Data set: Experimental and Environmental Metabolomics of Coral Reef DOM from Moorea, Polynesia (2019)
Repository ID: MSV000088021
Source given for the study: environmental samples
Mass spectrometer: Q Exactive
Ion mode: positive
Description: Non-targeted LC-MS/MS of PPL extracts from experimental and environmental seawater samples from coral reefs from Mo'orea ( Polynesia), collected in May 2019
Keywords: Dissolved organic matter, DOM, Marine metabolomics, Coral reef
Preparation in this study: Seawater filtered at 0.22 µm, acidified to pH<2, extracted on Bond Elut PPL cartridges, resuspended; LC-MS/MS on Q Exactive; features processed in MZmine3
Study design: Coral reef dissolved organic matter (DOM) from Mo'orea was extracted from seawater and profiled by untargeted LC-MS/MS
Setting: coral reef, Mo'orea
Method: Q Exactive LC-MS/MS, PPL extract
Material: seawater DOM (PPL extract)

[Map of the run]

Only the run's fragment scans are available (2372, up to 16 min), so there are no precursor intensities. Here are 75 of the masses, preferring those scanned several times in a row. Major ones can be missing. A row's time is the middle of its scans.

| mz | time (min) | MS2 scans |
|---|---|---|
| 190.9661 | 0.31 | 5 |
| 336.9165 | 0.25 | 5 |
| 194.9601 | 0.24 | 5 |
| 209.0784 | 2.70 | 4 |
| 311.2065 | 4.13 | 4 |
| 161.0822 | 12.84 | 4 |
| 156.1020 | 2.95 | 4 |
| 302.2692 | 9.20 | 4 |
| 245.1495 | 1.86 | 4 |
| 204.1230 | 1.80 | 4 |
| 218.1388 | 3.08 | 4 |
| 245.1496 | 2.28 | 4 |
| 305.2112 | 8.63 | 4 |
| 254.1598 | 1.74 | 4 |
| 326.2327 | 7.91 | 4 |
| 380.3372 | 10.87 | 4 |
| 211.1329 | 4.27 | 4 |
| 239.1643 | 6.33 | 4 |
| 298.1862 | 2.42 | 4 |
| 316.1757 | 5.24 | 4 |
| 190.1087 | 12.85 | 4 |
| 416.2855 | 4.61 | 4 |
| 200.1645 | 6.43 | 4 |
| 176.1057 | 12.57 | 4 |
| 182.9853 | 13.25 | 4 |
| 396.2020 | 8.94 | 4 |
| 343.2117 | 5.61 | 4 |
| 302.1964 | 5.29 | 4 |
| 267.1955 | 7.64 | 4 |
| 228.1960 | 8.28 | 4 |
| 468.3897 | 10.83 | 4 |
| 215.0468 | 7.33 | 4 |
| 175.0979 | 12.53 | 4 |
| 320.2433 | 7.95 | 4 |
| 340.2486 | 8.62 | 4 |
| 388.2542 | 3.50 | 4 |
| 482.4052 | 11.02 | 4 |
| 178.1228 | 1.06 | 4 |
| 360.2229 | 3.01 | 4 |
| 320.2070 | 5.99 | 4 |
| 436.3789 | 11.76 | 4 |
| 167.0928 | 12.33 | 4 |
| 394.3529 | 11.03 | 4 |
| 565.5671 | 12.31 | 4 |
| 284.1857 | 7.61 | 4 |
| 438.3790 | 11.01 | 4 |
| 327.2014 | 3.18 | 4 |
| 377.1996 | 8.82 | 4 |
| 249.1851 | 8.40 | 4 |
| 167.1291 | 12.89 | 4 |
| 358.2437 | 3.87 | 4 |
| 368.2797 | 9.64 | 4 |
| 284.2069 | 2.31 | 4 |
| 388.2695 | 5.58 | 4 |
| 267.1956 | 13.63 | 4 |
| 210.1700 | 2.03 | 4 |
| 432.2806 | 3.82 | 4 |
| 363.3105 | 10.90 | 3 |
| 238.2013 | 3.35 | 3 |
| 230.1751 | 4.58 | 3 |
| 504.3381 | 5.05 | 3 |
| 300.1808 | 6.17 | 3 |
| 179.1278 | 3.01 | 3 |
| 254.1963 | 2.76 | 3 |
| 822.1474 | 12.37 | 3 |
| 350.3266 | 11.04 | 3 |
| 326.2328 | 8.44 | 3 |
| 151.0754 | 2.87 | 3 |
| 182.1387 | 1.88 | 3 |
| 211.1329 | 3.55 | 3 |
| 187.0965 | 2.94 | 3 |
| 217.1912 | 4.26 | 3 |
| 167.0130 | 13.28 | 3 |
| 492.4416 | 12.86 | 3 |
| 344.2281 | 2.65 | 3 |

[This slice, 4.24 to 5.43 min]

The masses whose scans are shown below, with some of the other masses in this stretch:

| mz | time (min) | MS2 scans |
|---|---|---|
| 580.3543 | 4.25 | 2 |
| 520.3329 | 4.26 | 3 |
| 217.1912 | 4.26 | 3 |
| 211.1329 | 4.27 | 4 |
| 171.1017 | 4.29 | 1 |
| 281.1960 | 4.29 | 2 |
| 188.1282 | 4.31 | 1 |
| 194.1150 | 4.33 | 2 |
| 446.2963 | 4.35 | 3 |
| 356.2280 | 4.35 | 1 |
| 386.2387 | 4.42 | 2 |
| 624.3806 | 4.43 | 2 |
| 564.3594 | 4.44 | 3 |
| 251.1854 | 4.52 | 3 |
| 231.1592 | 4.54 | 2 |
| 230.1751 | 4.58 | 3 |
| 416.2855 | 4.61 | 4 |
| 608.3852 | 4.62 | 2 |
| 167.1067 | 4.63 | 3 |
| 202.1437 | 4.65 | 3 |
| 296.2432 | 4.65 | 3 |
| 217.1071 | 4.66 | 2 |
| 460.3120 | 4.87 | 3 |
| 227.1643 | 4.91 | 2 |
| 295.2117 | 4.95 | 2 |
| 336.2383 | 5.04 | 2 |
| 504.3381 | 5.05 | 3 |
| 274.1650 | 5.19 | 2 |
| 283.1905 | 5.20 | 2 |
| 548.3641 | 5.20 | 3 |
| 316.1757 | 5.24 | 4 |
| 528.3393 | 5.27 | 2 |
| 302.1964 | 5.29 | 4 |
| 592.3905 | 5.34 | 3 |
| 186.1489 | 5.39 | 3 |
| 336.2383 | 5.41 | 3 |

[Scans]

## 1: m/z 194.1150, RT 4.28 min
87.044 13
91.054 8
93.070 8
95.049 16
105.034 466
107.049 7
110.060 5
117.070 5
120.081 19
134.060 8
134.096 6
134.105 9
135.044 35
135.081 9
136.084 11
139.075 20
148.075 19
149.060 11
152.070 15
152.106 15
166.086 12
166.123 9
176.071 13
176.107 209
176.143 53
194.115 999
Ion formula C9H17NNaO2+; adduct and structure open. Another ion of the same compound would help confirm this.

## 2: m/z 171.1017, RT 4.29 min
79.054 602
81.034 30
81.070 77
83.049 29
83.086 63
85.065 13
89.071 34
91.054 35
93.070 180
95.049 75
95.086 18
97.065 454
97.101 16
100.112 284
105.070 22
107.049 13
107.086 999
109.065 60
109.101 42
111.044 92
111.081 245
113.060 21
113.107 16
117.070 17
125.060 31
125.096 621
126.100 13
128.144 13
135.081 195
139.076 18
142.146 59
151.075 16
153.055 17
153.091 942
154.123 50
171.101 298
Ion formula C9H15O3+; adduct and structure open. Confidence 1.00.
Annotated peaks:
- m/z 79.054 C6H7+
- m/z 81.070 C6H9+
- m/z 83.086 C6H11+
- m/z 93.070 C7H9+
- m/z 95.049 C6H7O+
- m/z 97.065 C6H9O+
- m/z 107.086 C8H11+
- m/z 109.065 C7H9O+
- m/z 109.101 C8H13+
- m/z 111.044 C6H7O2+
- m/z 111.081 C7H11O+
- m/z 125.096 C8H13O+
- m/z 135.081 C9H11O+
- m/z 153.091 C9H13O2+
- m/z 171.101 C9H15O3+ precursor

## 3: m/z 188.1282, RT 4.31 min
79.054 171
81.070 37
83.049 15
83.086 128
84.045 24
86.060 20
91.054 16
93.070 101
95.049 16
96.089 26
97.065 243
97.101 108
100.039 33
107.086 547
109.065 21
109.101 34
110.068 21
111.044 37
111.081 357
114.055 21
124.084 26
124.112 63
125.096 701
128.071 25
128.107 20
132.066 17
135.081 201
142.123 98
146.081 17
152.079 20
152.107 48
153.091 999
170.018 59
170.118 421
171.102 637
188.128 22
Ion formula C9H18NO3+; adduct and structure open. Confidence 1.00. Class: Fatty Acyls.
Annotated peaks:
- m/z 79.054 C6H7+
- m/z 83.086 C6H11+
- m/z 93.070 C7H9+
- m/z 97.065 C6H9O+
- m/z 97.101 C7H13+
- m/z 107.086 C8H11+
- m/z 111.081 C7H11O+
- m/z 124.112 C8H14N+
- m/z 125.096 C8H13O+
- m/z 135.081 C9H11O+
- m/z 142.123 C8H16NO+
- m/z 152.107 C9H14NO+
- m/z 153.091 C9H13O2+
- m/z 170.118 C9H16NO2+
- m/z 171.102 C9H15O3+
- m/z 188.128 C9H18NO3+ precursor

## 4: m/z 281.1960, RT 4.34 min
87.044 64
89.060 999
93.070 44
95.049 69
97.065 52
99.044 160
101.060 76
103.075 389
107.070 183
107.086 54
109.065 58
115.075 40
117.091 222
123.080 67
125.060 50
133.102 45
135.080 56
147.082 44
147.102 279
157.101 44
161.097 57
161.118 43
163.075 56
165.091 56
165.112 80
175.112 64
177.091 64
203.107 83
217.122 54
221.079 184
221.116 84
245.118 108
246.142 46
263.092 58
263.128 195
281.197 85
Likely formula C13H28O6 ([M+H]+, ion C13H29O6+). Confidence 0.93.
Annotated peaks:
- m/z 87.044 C4H7O2+
- m/z 89.060 C4H9O2+
- m/z 93.070 C7H9+
- m/z 95.049 C6H7O+
- m/z 97.065 C6H9O+
- m/z 99.044 C5H7O2+
- m/z 101.060 C5H9O2+
- m/z 103.075 C5H11O2+
- m/z 107.070 C4H11O3+
- m/z 107.086 C8H11+
- m/z 109.065 C7H9O+
- m/z 115.075 C6H11O2+
- m/z 117.091 C6H13O2+
- m/z 123.080 C8H11O+
- m/z 125.060 C7H9O2+
- m/z 133.102 C10H13+
- m/z 135.080 C9H11O+
- m/z 147.102 C7H15O3+
- m/z 161.118 C8H17O3+
- m/z 165.091 C10H13O2+
- m/z 165.112 C7H17O4+
- m/z 281.197 C13H29O6+ precursor

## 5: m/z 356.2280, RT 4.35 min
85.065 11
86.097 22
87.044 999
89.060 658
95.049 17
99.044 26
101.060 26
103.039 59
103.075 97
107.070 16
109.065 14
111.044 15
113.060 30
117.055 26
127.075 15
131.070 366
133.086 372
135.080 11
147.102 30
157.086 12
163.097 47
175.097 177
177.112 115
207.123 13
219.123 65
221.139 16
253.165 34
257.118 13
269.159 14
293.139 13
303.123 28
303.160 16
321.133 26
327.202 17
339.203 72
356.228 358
Likely formula C15H30O8 ([M+NH4]+, ion C15H34NO8+). Confidence 0.91.
Chance of each structure for C15H30O8 [M+NH4]+:
- COCCOCCOCCOCCOCCOCCC(=O)OC (0.40)
- COCCOCCOCCOCCOCCOCCOCC=O (0.04)
- not listed (0.56)
Annotated peaks:
- m/z 87.044 C4H7O2+
- m/z 89.060 C4H9O2+
- m/z 103.039 C4H7O3+
- m/z 103.075 C5H11O2+
- m/z 131.070 C6H11O3+
- m/z 133.086 C6H13O3+
- m/z 163.097 C7H15O4+
- m/z 175.097 C8H15O4+
- m/z 177.112 C8H17O4+
- m/z 356.228 C15H34NO8+ precursor

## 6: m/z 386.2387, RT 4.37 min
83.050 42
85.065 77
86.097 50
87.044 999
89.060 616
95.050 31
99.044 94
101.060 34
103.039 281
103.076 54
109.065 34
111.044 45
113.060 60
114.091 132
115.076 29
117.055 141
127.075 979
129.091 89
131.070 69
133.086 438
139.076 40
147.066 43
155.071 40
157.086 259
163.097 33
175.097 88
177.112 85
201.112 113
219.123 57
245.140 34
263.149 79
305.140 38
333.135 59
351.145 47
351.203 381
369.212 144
Likely formula C16H32O9 ([M+NH4]+, ion C16H36NO9+). A better scan would help confirm this. Confidence 0.92.
Annotated peaks:
- m/z 83.050 C5H7O+
- m/z 85.065 C5H9O+
- m/z 87.044 C4H7O2+
- m/z 89.060 C4H9O2+
- m/z 99.044 C5H7O2+
- m/z 103.039 C4H7O3+
- m/z 103.076 C5H11O2+
- m/z 111.044 C6H7O2+
- m/z 113.060 C6H9O2+
- m/z 117.055 C5H9O3+
- m/z 127.075 C7H11O2+
- m/z 129.091 C7H13O2+
- m/z 131.070 C6H11O3+
- m/z 133.086 C6H13O3+
- m/z 147.066 C6H11O4+
- m/z 157.086 C8H13O3+
- m/z 175.097 C8H15O4+
- m/z 177.112 C8H17O4+
- m/z 201.112 C10H17O4+
- m/z 369.212 C16H33O9+

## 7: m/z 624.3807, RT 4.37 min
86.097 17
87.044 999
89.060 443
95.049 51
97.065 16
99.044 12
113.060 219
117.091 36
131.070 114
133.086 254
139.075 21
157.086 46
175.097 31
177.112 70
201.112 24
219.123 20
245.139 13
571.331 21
Ion formula probably C26H58NO15+. Another ion of the same compound would help confirm this. Confidence 0.78.
Annotated peaks:
- m/z 87.044 C4H7O2+
- m/z 89.060 C4H9O2+
- m/z 95.049 C6H7O+
- m/z 113.060 C6H9O2+
- m/z 131.070 C6H11O3+
- m/z 133.086 C6H13O3+
- m/z 157.086 C8H13O3+
- m/z 177.112 C8H17O4+

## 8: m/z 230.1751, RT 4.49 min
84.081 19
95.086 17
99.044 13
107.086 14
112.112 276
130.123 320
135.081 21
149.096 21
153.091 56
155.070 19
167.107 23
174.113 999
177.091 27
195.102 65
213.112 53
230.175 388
[M+H]+ of C12H23NO3, probably Icaridin, CCC(C)OC(=O)N1CCCCC1CCO. Confidence 0.81.
Chance of each structure for C12H23NO3 [M+H]+:
- Icaridin, CCC(C)OC(=O)N1CCCCC1CCO (0.81)
- not listed (0.19)
Annotated peaks:
- m/z 112.112 C7H14N+
- m/z 130.123 C7H16NO+ from *N1CCCCC1CCO
- m/z 153.091 C9H13O2+
- m/z 174.113 C8H16NO3+ from *OC(=O)N1CCCCC1CCO
- m/z 230.175 C12H24NO3+ precursor

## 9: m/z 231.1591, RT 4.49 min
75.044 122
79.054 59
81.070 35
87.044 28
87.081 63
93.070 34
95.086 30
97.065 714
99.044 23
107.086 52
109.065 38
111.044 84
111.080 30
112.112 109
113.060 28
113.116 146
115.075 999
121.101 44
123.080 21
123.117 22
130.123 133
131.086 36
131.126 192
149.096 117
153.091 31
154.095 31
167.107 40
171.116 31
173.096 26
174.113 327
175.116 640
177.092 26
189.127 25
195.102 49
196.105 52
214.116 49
Ion formula C12H23O4+; adduct and structure open. A better scan would help confirm this. Confidence 0.98.
Annotated peaks:
- m/z 75.044 C3H7O2+
- m/z 79.054 C6H7+
- m/z 87.081 C5H11O+
- m/z 97.065 C6H9O+
- m/z 107.086 C8H11+
- m/z 111.044 C6H7O2+
- m/z 115.075 C6H11O2+
- m/z 121.101 C9H13+
- m/z 149.096 C10H13O+

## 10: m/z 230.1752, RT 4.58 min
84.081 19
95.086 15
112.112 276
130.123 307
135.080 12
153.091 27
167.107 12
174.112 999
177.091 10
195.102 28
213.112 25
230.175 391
[M+H]+ of C12H23NO3, probably Icaridin, CCC(C)OC(=O)N1CCCCC1CCO. Confidence 0.81. Class: Piperidines.
Chance of each structure for C12H23NO3 [M+H]+:
- Icaridin, CCC(C)OC(=O)N1CCCCC1CCO (0.81)
- not listed (0.19)
Annotated peaks:
- m/z 112.112 C7H14N+
- m/z 130.123 C7H16NO+ from *N1CCCCC1CCO
- m/z 174.112 C8H16NO3+ from *OC(=O)N1CCCCC1CCO
- m/z 230.175 C12H24NO3+ precursor

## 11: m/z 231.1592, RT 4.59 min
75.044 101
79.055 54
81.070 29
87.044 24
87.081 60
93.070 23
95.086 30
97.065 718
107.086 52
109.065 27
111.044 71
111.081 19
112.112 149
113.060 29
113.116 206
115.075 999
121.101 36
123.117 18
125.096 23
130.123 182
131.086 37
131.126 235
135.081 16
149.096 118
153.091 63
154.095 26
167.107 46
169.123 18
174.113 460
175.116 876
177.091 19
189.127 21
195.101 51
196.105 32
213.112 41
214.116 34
Ion formula C12H23O4+; adduct and structure open. A better scan would help confirm this.

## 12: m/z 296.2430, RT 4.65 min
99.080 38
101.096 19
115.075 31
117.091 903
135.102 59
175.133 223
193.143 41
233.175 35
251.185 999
Tentatively CCOCC(C)OCC(C)OCC(C)OCC(C)O (C14H30O5, [M+NH4]+). Confidence 0.62. Class: Organooxygen compounds.
Chance of each structure for C14H30O5 [M+NH4]+:
- CCOCC(C)OCC(C)OCC(C)OCC(C)O (0.62)
- 2-[2-[2-(2-ethoxypropoxy)propoxy]propoxy]propan-1-ol, CCOC(C)COC(C)COC(C)COC(C)CO (0.06)
- not listed (0.32)
Annotated peaks:
- m/z 117.091 C6H13O2+
- m/z 135.102 C6H15O3+
- m/z 193.143 C9H21O4+
- m/z 251.185 C12H27O5+

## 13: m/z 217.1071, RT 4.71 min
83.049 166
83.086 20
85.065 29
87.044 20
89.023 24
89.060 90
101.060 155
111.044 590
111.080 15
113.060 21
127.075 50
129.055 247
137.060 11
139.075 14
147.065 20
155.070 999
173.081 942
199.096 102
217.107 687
[M+H]+ of C10H16O5; a weak lead is Lactone G (AA-DEG), O=C1CCCCC(=O)OCCOCCO1 or something close to it. Confidence 0.63.
Chance of each structure for C10H16O5 [M+H]+:
- Lactone G (AA-DEG), O=C1CCCCC(=O)OCCOCCO1 (0.45)
- not listed (0.55)
Annotated peaks:
- m/z 83.049 C5H7O+
- m/z 89.060 C4H9O2+
- m/z 101.060 C5H9O2+
- m/z 111.044 C6H7O2+
- m/z 127.075 C7H11O2+
- m/z 129.055 C6H9O3+
- m/z 155.070 C8H11O3+
- m/z 173.081 C8H13O4+
- m/z 199.096 C10H15O4+
- m/z 217.107 C10H17O5+ precursor

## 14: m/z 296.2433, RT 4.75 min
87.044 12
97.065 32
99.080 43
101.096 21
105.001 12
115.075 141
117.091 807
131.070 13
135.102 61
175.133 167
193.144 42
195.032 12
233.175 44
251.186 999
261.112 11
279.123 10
Tentatively CCOCC(C)OCC(C)OCC(C)OCC(C)O (C14H30O5, [M+NH4]+). Confidence 0.62.
Chance of each structure for C14H30O5 [M+NH4]+:
- CCOCC(C)OCC(C)OCC(C)OCC(C)O (0.62)
- 2-[2-[2-(2-ethoxypropoxy)propoxy]propoxy]propan-1-ol, CCOC(C)COC(C)COC(C)COC(C)CO (0.06)
- not listed (0.32)
Annotated peaks:
- m/z 99.080 C6H11O+
- m/z 115.075 C6H11O2+
- m/z 117.091 C6H13O2+
- m/z 135.102 C6H15O3+
- m/z 193.144 C9H21O4+
- m/z 233.175 C12H25O4+
- m/z 251.186 C12H27O5+

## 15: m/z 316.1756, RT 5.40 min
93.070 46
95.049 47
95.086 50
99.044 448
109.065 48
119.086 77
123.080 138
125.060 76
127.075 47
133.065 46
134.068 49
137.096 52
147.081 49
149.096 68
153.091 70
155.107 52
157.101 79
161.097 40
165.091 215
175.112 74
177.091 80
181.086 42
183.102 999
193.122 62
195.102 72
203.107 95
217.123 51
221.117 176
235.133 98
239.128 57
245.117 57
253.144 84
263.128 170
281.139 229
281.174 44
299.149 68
Ion formula C15H26NO6+; adduct and structure open. Confidence 1.00.
Annotated peaks:
- m/z 93.070 C7H9+
- m/z 95.049 C6H7O+
- m/z 95.086 C7H11+
- m/z 99.044 C5H7O2+
- m/z 109.065 C7H9O+
- m/z 119.086 C9H11+
- m/z 123.080 C8H11O+
- m/z 125.060 C7H9O2+
- m/z 127.075 C7H11O2+
- m/z 133.065 C9H9O+
- m/z 137.096 C9H13O+
- m/z 147.081 C10H11O+
- m/z 149.096 C10H13O+
- m/z 153.091 C9H13O2+
- m/z 155.107 C9H15O2+
- m/z 157.101 C12H13+
- m/z 165.091 C10H13O2+
- m/z 175.112 C12H15O+
- m/z 181.086 C10H13O3+
- m/z 183.102 C10H15O3+
- m/z 193.122 C12H17O2+
- m/z 195.102 C11H15O3+
- m/z 203.107 C13H15O2+
- m/z 217.123 C14H17O2+
- m/z 221.117 C13H17O3+
- m/z 235.133 C14H19O3+
- m/z 239.128 C13H19O4+
- m/z 245.117 C15H17O3+
- m/z 253.144 C14H21O4+
- m/z 263.128 C15H19O4+
- m/z 281.139 C15H21O5+
- m/z 299.149 C15H23O6+

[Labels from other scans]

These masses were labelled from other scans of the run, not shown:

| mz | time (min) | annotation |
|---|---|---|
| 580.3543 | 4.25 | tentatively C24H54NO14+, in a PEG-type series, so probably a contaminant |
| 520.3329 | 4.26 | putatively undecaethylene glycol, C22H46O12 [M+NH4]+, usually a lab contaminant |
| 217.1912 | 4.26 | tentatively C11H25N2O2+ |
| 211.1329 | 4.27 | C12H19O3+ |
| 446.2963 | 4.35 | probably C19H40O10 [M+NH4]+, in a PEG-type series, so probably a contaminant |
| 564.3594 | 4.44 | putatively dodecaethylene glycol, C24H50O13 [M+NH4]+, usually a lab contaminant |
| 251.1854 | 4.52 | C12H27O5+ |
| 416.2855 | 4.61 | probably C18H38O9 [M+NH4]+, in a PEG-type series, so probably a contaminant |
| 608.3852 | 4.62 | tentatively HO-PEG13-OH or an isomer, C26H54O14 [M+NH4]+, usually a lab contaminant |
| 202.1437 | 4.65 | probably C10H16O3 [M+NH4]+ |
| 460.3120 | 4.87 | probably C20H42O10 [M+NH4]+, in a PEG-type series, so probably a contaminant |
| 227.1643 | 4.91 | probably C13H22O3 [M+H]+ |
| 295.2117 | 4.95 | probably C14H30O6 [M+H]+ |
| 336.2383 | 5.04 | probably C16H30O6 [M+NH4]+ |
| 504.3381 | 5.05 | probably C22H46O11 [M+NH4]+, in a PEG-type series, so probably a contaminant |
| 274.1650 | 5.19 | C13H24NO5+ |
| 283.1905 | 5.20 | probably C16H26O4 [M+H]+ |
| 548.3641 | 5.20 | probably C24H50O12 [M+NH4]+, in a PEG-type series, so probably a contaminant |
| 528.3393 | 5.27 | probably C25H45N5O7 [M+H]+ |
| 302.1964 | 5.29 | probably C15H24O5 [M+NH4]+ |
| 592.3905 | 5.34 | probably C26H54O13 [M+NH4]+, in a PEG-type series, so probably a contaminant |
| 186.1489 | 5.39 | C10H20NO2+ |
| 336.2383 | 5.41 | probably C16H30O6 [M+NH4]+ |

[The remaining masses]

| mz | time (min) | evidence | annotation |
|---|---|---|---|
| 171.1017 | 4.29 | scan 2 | C9H15O3+ |
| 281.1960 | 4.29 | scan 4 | probably C13H28O6 [M+H]+ |
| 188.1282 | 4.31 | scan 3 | C9H18NO3+ |
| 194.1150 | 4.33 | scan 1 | probably C9H17NNaO2+ |
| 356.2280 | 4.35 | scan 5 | probably C15H30O8 [M+NH4]+ |
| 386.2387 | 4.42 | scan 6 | probably C16H32O9 [M+NH4]+ |
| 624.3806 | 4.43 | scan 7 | tentatively C26H58NO15+, in a PEG-type series, so probably a contaminant |
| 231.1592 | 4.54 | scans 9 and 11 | probably C12H23O4+ |
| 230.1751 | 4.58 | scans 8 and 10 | likely Icaridin, C12H23NO3 [M+H]+ |
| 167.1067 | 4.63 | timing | probably [M+H-H2O]+ of the molecule that gives 202.1437 (C10H16O3) |
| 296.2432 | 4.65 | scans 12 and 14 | tentatively CCOCC(C)OCC(C)OCC(C)OCC(C)O, C14H30O5 [M+NH4]+, usually a lab contaminant |
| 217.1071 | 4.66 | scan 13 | tentatively Lactone G (AA-DEG) or an isomer, C10H16O5 [M+H]+, usually a lab contaminant |
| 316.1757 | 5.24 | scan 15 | C15H26NO6+ |

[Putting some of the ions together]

- At 4.65 min, 2 masses probably come from one molecule, C10H16O3: 202.1437 [M+NH4]+ and 167.1067 [M+H-H2O]+.